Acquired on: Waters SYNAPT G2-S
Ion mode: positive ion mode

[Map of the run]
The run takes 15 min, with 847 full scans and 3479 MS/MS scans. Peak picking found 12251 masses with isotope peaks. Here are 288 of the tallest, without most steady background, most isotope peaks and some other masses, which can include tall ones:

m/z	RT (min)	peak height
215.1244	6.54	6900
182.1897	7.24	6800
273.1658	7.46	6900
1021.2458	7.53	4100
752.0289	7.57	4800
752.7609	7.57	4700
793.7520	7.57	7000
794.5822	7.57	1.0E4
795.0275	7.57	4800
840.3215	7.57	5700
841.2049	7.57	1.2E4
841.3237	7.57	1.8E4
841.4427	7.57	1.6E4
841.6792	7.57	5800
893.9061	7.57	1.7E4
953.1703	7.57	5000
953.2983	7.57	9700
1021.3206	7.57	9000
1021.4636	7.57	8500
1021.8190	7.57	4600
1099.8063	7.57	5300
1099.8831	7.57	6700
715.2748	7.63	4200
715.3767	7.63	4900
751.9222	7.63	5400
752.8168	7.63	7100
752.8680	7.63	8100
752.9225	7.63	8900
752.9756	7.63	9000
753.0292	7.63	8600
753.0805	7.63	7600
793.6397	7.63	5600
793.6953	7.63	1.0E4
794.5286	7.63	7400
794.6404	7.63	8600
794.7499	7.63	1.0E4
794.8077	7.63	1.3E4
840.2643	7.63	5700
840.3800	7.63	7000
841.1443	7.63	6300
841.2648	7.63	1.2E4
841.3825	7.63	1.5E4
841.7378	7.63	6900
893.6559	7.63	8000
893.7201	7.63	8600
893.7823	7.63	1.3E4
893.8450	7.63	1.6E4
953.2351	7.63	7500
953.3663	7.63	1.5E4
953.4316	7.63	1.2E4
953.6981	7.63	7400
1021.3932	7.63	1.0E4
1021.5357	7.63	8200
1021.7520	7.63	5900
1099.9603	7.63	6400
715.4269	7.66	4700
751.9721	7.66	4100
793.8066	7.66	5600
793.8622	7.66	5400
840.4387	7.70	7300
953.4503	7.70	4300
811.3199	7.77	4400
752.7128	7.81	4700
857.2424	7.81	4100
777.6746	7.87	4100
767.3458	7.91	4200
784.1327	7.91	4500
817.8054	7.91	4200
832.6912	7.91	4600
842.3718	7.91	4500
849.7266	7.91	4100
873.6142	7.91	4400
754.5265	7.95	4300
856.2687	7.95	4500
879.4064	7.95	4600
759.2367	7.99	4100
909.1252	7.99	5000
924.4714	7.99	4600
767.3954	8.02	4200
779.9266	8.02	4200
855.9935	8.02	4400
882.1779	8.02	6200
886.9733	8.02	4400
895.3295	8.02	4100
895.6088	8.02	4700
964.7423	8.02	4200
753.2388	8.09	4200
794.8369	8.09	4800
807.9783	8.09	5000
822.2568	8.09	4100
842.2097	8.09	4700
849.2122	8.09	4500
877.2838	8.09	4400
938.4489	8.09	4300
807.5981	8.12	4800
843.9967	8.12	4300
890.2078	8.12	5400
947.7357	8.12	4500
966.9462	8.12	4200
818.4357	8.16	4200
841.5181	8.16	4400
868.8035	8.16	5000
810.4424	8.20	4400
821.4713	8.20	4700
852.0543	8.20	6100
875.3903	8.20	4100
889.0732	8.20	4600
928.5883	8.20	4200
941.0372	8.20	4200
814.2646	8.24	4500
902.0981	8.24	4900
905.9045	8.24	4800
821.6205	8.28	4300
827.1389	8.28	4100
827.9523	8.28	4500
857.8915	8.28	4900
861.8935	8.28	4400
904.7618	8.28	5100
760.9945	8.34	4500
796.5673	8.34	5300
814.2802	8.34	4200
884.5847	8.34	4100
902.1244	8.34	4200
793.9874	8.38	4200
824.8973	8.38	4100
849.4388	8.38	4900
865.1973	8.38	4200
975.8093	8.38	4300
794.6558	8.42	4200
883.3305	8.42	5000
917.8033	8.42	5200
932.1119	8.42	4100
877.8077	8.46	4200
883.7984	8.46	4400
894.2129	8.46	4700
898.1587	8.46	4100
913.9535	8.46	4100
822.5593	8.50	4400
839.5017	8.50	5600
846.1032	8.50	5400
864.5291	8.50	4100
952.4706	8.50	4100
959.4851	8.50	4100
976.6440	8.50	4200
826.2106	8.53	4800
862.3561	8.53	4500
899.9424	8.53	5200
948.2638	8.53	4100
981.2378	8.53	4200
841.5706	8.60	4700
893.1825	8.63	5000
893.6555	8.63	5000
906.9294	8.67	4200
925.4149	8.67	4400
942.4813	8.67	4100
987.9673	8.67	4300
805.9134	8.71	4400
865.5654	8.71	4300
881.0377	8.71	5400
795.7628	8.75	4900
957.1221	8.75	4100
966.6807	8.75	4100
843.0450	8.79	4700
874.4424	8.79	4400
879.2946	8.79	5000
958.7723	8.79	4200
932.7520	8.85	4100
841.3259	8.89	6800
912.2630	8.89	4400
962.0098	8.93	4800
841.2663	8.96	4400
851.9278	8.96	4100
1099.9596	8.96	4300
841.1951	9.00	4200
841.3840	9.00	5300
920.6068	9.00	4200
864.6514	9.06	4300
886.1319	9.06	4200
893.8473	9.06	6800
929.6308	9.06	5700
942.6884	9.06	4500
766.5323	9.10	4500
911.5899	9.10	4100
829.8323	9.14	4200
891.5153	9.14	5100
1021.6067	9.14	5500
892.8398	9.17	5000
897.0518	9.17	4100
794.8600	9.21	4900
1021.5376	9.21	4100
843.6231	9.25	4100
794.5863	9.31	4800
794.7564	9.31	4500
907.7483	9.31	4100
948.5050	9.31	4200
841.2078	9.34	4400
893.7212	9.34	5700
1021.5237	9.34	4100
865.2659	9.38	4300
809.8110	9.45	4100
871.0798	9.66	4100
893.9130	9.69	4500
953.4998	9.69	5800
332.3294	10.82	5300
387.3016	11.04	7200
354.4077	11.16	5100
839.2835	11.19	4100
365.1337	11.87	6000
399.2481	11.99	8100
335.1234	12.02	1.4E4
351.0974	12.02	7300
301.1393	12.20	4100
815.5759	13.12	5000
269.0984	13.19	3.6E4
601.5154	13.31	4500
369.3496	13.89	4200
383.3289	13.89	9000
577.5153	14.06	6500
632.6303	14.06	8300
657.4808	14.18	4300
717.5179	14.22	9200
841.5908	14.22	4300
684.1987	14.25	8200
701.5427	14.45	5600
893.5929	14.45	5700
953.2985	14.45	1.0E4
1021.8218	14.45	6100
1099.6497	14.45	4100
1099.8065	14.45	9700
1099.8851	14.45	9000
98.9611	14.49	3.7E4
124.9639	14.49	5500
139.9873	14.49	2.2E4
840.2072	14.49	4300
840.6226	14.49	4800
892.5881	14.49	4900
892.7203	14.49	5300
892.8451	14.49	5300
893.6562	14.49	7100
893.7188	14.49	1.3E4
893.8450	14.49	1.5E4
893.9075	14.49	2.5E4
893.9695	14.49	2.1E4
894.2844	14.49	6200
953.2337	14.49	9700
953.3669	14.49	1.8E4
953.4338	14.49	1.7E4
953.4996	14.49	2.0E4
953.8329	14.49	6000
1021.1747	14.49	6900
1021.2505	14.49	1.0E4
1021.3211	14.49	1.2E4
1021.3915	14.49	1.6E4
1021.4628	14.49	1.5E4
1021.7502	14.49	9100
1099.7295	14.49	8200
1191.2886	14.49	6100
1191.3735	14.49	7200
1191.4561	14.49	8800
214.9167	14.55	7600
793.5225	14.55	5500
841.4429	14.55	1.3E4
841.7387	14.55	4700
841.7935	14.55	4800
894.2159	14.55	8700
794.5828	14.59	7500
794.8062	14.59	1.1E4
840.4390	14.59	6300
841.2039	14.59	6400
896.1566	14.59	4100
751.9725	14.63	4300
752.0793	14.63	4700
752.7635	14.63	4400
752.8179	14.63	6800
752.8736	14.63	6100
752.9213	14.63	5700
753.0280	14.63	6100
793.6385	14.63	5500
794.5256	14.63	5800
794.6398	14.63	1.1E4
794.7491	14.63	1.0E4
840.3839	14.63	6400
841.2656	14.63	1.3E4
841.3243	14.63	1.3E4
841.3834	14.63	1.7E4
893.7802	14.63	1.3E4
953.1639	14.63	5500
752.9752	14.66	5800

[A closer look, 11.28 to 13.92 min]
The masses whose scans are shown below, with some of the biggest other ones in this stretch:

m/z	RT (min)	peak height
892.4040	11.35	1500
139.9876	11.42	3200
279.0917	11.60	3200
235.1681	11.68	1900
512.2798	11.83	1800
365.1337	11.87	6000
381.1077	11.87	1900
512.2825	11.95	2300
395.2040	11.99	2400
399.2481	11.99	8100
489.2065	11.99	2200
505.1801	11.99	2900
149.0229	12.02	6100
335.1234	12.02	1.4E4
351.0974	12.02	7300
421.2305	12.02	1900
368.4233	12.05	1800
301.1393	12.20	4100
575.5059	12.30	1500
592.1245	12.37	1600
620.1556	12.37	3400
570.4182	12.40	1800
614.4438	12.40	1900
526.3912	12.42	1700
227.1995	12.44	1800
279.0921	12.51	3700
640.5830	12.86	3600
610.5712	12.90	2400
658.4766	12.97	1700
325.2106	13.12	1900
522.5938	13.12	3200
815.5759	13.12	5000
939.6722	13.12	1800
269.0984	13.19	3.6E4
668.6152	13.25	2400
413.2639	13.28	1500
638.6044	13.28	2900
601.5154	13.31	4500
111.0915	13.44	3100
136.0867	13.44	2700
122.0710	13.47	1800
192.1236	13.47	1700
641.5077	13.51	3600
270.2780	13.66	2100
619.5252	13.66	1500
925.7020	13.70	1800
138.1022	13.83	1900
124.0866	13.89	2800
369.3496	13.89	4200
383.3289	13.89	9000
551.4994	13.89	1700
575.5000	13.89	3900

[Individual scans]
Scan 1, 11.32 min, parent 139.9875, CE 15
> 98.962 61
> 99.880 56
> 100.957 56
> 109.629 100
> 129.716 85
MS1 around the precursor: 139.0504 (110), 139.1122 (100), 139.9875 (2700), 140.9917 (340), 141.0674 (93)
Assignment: Reads as inorganic or metal-containing ion. A better scan would help confirm this.

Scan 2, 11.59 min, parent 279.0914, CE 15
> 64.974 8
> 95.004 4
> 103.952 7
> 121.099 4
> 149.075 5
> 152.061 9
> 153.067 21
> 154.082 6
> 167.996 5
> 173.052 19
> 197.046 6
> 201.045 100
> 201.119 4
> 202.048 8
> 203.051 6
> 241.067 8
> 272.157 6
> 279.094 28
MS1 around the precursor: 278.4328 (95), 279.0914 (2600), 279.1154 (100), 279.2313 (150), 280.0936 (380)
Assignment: [M+H]+ of C18H15OP; best candidate, uncertain: Triphenylphosphine oxide, O=P(c1ccccc1)(c1ccccc1)c1ccccc1. Likely class: Benzene and substituted derivatives.
Peak assignments:
- 201.045 C12H10OP+ (C6H6 lost)
- 279.094 C18H16OP+ precursor
Structure candidates for C18H15OP [M+H]+, most likely first:
- Triphenylphosphine oxide, O=P(c1ccccc1)(c1ccccc1)c1ccccc1: 0.62
- something else: 0.38

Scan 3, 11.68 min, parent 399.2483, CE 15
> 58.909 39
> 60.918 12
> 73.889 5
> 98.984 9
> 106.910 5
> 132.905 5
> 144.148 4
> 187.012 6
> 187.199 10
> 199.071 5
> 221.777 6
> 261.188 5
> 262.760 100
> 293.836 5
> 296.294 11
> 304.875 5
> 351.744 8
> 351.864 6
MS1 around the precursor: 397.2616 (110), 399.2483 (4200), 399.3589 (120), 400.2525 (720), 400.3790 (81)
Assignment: Best ion formula, uncertain: C18H40O7P+. A better scan would help confirm this. Some main peaks are unassigned, so the spectrum may be mixed.

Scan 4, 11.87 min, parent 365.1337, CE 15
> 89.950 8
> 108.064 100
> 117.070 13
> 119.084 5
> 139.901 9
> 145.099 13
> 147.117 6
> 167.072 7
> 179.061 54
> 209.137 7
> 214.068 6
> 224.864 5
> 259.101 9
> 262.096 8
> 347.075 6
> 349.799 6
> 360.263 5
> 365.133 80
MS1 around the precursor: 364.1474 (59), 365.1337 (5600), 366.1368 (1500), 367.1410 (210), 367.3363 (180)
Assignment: Tentative formulas, best first: C17H21N2O7+, score 0.44.

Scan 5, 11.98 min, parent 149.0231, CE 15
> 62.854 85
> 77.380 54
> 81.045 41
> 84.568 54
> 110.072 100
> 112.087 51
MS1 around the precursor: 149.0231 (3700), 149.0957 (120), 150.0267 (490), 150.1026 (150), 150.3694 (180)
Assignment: Best ion formula, uncertain: C8H5O3+. A better scan would help confirm this. Some main peaks are unassigned, so the spectrum may be mixed.

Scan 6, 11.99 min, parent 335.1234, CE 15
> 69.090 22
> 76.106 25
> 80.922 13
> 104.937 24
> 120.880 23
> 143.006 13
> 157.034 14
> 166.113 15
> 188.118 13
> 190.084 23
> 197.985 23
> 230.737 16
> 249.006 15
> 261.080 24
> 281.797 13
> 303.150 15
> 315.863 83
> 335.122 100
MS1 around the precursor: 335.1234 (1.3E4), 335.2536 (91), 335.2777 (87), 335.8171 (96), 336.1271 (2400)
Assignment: No confident match or formula.

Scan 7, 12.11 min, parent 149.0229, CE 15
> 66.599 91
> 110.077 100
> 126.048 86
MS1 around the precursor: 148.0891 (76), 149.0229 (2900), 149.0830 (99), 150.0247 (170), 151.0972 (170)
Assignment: Best ion formula, uncertain: C8H5O3+. A better scan would help confirm this. Some main peaks are unassigned, so the spectrum may be mixed.

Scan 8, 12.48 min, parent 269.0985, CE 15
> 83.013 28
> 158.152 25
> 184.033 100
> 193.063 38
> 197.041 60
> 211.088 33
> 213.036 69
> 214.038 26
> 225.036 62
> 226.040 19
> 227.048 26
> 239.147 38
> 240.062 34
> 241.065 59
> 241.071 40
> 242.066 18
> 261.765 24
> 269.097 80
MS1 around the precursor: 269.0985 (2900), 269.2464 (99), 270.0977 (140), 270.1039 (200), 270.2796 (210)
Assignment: [M+H]+ of C17H16OS; best candidate, uncertain: 2,4-Diethyl-thioxanthen-9-one, CCc1cc(CC)c2sc3ccccc3c(=O)c2c1.

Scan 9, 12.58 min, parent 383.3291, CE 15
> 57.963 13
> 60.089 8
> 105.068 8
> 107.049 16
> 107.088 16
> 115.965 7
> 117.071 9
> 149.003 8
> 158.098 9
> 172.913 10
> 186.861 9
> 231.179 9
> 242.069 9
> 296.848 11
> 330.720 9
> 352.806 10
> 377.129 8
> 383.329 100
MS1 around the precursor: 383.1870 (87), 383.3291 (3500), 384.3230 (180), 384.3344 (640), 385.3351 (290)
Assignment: The ion is C27H43O+. A better scan would help confirm this.

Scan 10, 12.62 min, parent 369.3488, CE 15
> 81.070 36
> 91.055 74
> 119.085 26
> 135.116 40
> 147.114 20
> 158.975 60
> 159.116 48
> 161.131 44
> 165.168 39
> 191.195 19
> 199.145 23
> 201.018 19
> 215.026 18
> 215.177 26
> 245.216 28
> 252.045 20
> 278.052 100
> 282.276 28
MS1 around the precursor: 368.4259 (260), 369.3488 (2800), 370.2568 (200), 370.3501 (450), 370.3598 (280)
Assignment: Best ion formula, uncertain: C27H45+. A better scan would help confirm this. Some main peaks are unassigned, so the spectrum may be mixed.

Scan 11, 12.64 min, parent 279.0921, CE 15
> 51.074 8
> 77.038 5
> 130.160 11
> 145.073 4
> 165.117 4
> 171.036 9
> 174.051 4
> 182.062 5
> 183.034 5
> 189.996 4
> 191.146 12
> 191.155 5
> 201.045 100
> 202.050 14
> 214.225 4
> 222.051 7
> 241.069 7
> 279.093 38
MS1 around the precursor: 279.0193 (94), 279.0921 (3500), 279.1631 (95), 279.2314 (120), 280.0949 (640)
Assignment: [M+H]+ of C18H15OP; best candidate, uncertain: Triphenylphosphine oxide, O=P(c1ccccc1)(c1ccccc1)c1ccccc1. Likely class: Benzene and substituted derivatives.
Peak assignments:
- 201.045 C12H10OP+ (C6H6 lost)
- 279.093 C18H16OP+ precursor
Structure candidates for C18H15OP [M+H]+, most likely first:
- Triphenylphosphine oxide, O=P(c1ccccc1)(c1ccccc1)c1ccccc1: 0.62
- something else: 0.38

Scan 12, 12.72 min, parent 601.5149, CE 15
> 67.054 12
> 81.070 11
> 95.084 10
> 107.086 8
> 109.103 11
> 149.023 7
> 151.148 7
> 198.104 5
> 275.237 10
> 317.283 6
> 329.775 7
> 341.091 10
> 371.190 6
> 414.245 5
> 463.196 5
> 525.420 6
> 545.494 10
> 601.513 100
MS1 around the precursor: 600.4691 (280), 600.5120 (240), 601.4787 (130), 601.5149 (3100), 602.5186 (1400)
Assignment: Best ion formula, uncertain: C39H69O4+. A better scan would help confirm this.
Peak assignments:
- 67.054 C5H7+
- 81.070 C6H9+
- 95.084 C7H11+
- 107.086 C8H11+
- 149.023 C8H5O3+
- 151.148 C11H19+
- 275.237 C19H31O+
- 317.283 C22H37O+
- 545.494 C36H65O3+ (C3H4O lost)
- 601.513 C39H69O4+ precursor

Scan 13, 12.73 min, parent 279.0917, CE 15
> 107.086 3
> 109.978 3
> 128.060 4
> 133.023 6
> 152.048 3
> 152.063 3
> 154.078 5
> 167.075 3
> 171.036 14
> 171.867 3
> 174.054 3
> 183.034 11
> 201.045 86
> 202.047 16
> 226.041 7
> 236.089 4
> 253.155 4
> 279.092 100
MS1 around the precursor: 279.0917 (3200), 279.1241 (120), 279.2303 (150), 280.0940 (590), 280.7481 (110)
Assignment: [M+H]+ of C18H15OP; best candidate, uncertain: Triphenylphosphine oxide, O=P(c1ccccc1)(c1ccccc1)c1ccccc1. Likely class: Benzene and substituted derivatives. A better scan would help confirm this.
Peak assignments:
- 201.045 C12H10OP+ (C6H6 lost)
- 279.092 C18H16OP+ precursor
Structure candidates for C18H15OP [M+H]+, most likely first:
- Triphenylphosphine oxide, O=P(c1ccccc1)(c1ccccc1)c1ccccc1: 0.57
- something else: 0.43

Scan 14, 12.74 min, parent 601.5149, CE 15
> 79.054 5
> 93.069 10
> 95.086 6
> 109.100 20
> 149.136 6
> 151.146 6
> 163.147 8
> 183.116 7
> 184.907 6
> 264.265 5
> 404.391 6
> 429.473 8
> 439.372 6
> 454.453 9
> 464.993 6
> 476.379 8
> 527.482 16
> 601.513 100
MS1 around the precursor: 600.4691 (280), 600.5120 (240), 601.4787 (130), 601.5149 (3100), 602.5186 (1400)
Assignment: Best ion formula, uncertain: C37H70NaO4+.
Peak assignments:
- 79.054 C6H7+
- 93.069 C7H9+
- 95.086 C7H11+
- 183.116 C14H15+
- 601.513 C37H70NaO4+ precursor
Structure candidates for C37H70O4 [M+Na]+, most likely first:
- tonkinelin, CCCCCCCCCCCCCCCCC(O)C(O)CCCCCCCCCCCCCCC1=CC(C)OC1=O: 0.46
- something else: 0.54

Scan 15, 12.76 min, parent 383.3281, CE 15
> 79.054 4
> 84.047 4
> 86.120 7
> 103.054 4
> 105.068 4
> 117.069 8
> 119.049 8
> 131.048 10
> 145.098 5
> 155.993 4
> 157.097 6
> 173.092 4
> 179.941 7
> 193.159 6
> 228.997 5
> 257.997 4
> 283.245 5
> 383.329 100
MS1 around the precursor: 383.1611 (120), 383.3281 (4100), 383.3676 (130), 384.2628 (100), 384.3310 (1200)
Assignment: The ion is C27H43O+. A better scan would help confirm this.

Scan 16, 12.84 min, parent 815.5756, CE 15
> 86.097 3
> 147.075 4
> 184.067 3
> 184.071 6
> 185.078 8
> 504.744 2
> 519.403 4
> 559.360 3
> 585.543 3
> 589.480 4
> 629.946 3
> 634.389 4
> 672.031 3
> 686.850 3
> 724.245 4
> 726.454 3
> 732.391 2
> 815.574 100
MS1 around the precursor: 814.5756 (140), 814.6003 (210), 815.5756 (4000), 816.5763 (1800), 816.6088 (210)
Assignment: Unassigned.

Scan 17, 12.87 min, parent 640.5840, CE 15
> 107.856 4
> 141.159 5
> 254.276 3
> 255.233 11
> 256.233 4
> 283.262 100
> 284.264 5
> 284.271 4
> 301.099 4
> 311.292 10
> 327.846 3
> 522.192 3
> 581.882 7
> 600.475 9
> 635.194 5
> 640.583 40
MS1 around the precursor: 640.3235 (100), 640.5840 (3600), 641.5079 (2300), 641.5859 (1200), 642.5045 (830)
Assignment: Tentative formulas, best first: C39H78NO5+, score 0.32.

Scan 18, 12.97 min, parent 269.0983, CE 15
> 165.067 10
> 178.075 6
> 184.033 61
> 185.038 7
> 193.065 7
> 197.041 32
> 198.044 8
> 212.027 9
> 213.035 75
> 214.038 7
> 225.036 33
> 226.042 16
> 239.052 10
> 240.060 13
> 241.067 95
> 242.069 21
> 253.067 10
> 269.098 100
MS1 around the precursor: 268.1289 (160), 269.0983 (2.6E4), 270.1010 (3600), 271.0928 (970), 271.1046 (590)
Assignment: [M+H]+ of C17H16OS; best candidate, uncertain: 2,4-Diethyl-thioxanthen-9-one, CCc1cc(CC)c2sc3ccccc3c(=O)c2c1. A better scan would help confirm this.
Peak assignments:
- 165.067 C13H9+
- 197.041 C13H9S+ (C4H8O lost)
- 213.035 C13H9OS+ (C4H8 lost)
- 225.036 C14H9OS+ (C3H8 lost)
- 239.052 C15H11OS+ (C2H6 lost)
- 241.067 C15H13OS+ (C2H4 lost)
- 253.067 C16H13OS+ (CH4 lost)
- 269.098 C17H17OS+ precursor
Structure candidates for C17H16OS [M+H]+, most likely first:
- 2,4-Diethyl-thioxanthen-9-one, CCc1cc(CC)c2sc3ccccc3c(=O)c2c1: 0.56
- something else: 0.44

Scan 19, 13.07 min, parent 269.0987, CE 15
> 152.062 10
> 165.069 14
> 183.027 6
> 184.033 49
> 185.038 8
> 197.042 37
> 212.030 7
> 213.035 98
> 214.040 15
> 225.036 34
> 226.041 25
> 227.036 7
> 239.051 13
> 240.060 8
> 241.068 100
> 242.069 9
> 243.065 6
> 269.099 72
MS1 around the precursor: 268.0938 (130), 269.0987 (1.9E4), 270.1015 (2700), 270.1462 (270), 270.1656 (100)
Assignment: Likely 2,4-Diethyl-thioxanthen-9-one, CCc1cc(CC)c2sc3ccccc3c(=O)c2c1 (C17H16OS, [M+H]+). Likely class: Benzothiophenes. A better scan would help confirm this.
Peak assignments:
- 165.069 C13H9+
- 183.027 C12H7S+ (C5H10O lost)
- 197.042 C13H9S+ (C4H8O lost)
- 213.035 C13H9OS+ (C4H8 lost)
- 225.036 C14H9OS+ (C3H8 lost)
- 239.051 C15H11OS+ (C2H6 lost)
- 241.068 C15H13OS+ (C2H4 lost)
- 269.099 C17H17OS+ precursor
Structure candidates for C17H16OS [M+H]+, most likely first:
- 2,4-Diethyl-thioxanthen-9-one, CCc1cc(CC)c2sc3ccccc3c(=O)c2c1: 0.74
- something else: 0.26

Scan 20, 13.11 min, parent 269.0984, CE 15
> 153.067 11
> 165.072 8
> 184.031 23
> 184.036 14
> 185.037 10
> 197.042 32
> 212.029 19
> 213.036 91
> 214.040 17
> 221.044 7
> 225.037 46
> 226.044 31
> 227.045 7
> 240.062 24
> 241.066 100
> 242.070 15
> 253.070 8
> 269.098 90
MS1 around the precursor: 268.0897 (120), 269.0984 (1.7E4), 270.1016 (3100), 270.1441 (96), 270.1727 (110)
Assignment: [M+H]+ of C17H16OS; best candidate, uncertain: 2,4-Diethyl-thioxanthen-9-one, CCc1cc(CC)c2sc3ccccc3c(=O)c2c1. Likely class: Benzothiophenes. A better scan would help confirm this.
Peak assignments:
- 153.067 C12H9+
- 165.072 C10H13S+
- 197.042 C13H9S+ (C4H8O lost)
- 213.036 C13H9OS+ (C4H8 lost)
- 221.044 C15H9S+
- 225.037 C14H9OS+ (C3H8 lost)
- 241.066 C15H13OS+ (C2H4 lost)
- 269.098 C17H17OS+ precursor
Structure candidates for C17H16OS [M+H]+, most likely first:
- 2,4-Diethyl-thioxanthen-9-one, CCc1cc(CC)c2sc3ccccc3c(=O)c2c1: 0.54
- 1,2-diethylthioxanthen-9-one, CCc1ccc2sc3ccccc3c(=O)c2c1CC: 0.04
- something else: 0.42

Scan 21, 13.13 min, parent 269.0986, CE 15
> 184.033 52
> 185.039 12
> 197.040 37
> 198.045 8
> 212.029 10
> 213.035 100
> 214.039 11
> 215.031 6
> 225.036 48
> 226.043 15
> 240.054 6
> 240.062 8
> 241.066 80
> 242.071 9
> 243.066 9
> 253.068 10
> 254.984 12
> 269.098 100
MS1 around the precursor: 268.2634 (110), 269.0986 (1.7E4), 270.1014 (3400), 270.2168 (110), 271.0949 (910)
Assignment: [M+H]+ of C17H16OS; best candidate, uncertain: 2,4-Diethyl-thioxanthen-9-one, CCc1cc(CC)c2sc3ccccc3c(=O)c2c1. Likely class: Benzothiophenes. A better scan would help confirm this.
Peak assignments:
- 185.039 C12H9S+ (C5H8O lost)
- 197.040 C13H9S+ (C4H8O lost)
- 213.035 C13H9OS+ (C4H8 lost)
- 225.036 C14H9OS+ (C3H8 lost)
- 241.066 C15H13OS+ (C2H4 lost)
- 253.068 C16H13OS+ (CH4 lost)
- 269.098 C17H17OS+ precursor
Structure candidates for C17H16OS [M+H]+, most likely first:
- 2,4-Diethyl-thioxanthen-9-one, CCc1cc(CC)c2sc3ccccc3c(=O)c2c1: 0.59
- 1,2-diethylthioxanthen-9-one, CCc1ccc2sc3ccccc3c(=O)c2c1CC: 0.03
- something else: 0.38

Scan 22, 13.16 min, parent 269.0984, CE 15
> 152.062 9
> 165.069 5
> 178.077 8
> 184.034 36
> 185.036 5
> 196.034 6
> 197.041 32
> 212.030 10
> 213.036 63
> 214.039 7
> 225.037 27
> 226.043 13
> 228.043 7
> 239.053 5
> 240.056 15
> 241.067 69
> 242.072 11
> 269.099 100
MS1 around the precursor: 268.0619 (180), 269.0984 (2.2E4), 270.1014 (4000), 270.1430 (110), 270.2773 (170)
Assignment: [M+H]+ of C17H16OS; best candidate, uncertain: 2,4-Diethyl-thioxanthen-9-one, CCc1cc(CC)c2sc3ccccc3c(=O)c2c1. Likely class: Benzothiophenes. A better scan would help confirm this.
Peak assignments:
- 165.069 C13H9+
- 197.041 C13H9S+ (C4H8O lost)
- 213.036 C13H9OS+ (C4H8 lost)
- 225.037 C14H9OS+ (C3H8 lost)
- 239.053 C15H11OS+ (C2H6 lost)
- 241.067 C15H13OS+ (C2H4 lost)
- 269.099 C17H17OS+ precursor
Structure candidates for C17H16OS [M+H]+, most likely first:
- 2,4-Diethyl-thioxanthen-9-one, CCc1cc(CC)c2sc3ccccc3c(=O)c2c1: 0.59
- 1,2-diethylthioxanthen-9-one, CCc1ccc2sc3ccccc3c(=O)c2c1CC: 0.03
- something else: 0.38

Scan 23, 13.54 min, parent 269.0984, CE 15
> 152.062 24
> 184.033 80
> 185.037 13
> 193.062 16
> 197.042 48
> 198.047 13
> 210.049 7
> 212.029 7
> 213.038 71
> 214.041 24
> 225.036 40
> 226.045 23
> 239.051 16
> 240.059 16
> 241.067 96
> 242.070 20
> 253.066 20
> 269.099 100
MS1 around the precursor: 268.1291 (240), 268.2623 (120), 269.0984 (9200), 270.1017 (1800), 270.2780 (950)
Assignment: Level 3: C17H16OS | [M+H]+ | 2,4-Diethyl-thioxanthen-9-one or isomer | CCc1cc(CC)c2sc3ccccc3c(=O)c2c1.
Peak assignments:
- 193.062 C14H9O+ (C3H8S lost)
- 197.042 C13H9S+ (C4H8O lost)
- 213.038 C13H9OS+ (C4H8 lost)
- 225.036 C14H9OS+ (C3H8 lost)
- 239.051 C15H11OS+ (C2H6 lost)
- 241.067 C15H13OS+ (C2H4 lost)
- 253.066 C16H13OS+ (CH4 lost)
- 269.099 C17H17OS+ precursor

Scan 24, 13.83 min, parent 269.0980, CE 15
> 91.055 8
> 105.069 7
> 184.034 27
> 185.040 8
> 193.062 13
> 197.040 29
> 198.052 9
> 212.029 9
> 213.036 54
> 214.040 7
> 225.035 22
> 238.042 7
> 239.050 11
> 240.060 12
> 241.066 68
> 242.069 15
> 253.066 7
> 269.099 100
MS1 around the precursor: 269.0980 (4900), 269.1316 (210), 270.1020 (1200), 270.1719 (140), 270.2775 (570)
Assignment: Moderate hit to 2,4-Diethyl-thioxanthen-9-one, O=c1c2ccccc2sc2c(CC)cc(CC)cc12; C17H16OS as [M+H]+. The formula is firmer than the structure.
Peak assignments:
- 193.062 C14H9O+ (C3H8S lost)
- 197.040 C13H9S+ (C4H8O lost)
- 213.036 C13H9OS+ (C4H8 lost)
- 225.035 C14H9OS+ (C3H8 lost)
- 239.050 C15H11OS+ (C2H6 lost)
- 241.066 C15H13OS+ (C2H4 lost)
- 253.066 C16H13OS+ (CH4 lost)
- 269.099 C17H17OS+ precursor

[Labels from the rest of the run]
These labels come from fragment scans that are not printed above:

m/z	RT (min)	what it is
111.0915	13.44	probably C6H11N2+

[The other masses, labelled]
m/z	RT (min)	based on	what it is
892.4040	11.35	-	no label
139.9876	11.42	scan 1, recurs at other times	probably an inorganic or metal-containing ion (perhaps background, or a peak's tail)
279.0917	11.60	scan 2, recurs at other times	tentatively Triphenylphosphine oxide, C18H15OP [M+H]+, usually a lab contaminant (perhaps background, or a peak's tail)
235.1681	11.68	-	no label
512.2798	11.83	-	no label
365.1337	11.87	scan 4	no label
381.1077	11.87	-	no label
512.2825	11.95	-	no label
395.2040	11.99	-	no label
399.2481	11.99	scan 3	tentatively C18H40O7P+ (the spectrum may be mixed)
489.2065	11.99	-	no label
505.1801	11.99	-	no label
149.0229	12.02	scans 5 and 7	tentatively C8H5O3+ (the spectrum may be mixed)
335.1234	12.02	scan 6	no label
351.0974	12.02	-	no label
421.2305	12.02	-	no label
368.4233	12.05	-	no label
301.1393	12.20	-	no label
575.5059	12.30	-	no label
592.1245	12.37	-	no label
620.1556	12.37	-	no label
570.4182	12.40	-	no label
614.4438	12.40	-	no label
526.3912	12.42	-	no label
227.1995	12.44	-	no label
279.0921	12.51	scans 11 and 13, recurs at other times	tentatively Triphenylphosphine oxide, C18H15OP [M+H]+, usually a lab contaminant (perhaps background, or a peak's tail)
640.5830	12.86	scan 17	no label
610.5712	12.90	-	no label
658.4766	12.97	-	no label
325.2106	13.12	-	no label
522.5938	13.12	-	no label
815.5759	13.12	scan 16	no label
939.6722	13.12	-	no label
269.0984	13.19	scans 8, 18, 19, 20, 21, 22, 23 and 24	likely 2,4-Diethyl-thioxanthen-9-one, C17H16OS [M+H]+, usually a lab contaminant
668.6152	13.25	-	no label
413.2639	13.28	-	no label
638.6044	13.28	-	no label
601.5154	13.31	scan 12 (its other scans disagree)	tentatively C39H69O4+
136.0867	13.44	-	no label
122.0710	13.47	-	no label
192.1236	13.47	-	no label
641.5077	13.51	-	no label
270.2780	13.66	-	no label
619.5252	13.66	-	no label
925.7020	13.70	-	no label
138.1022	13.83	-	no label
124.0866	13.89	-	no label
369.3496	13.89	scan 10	tentatively C27H45+ (the spectrum may be mixed)
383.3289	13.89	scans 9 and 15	probably C27H43O+
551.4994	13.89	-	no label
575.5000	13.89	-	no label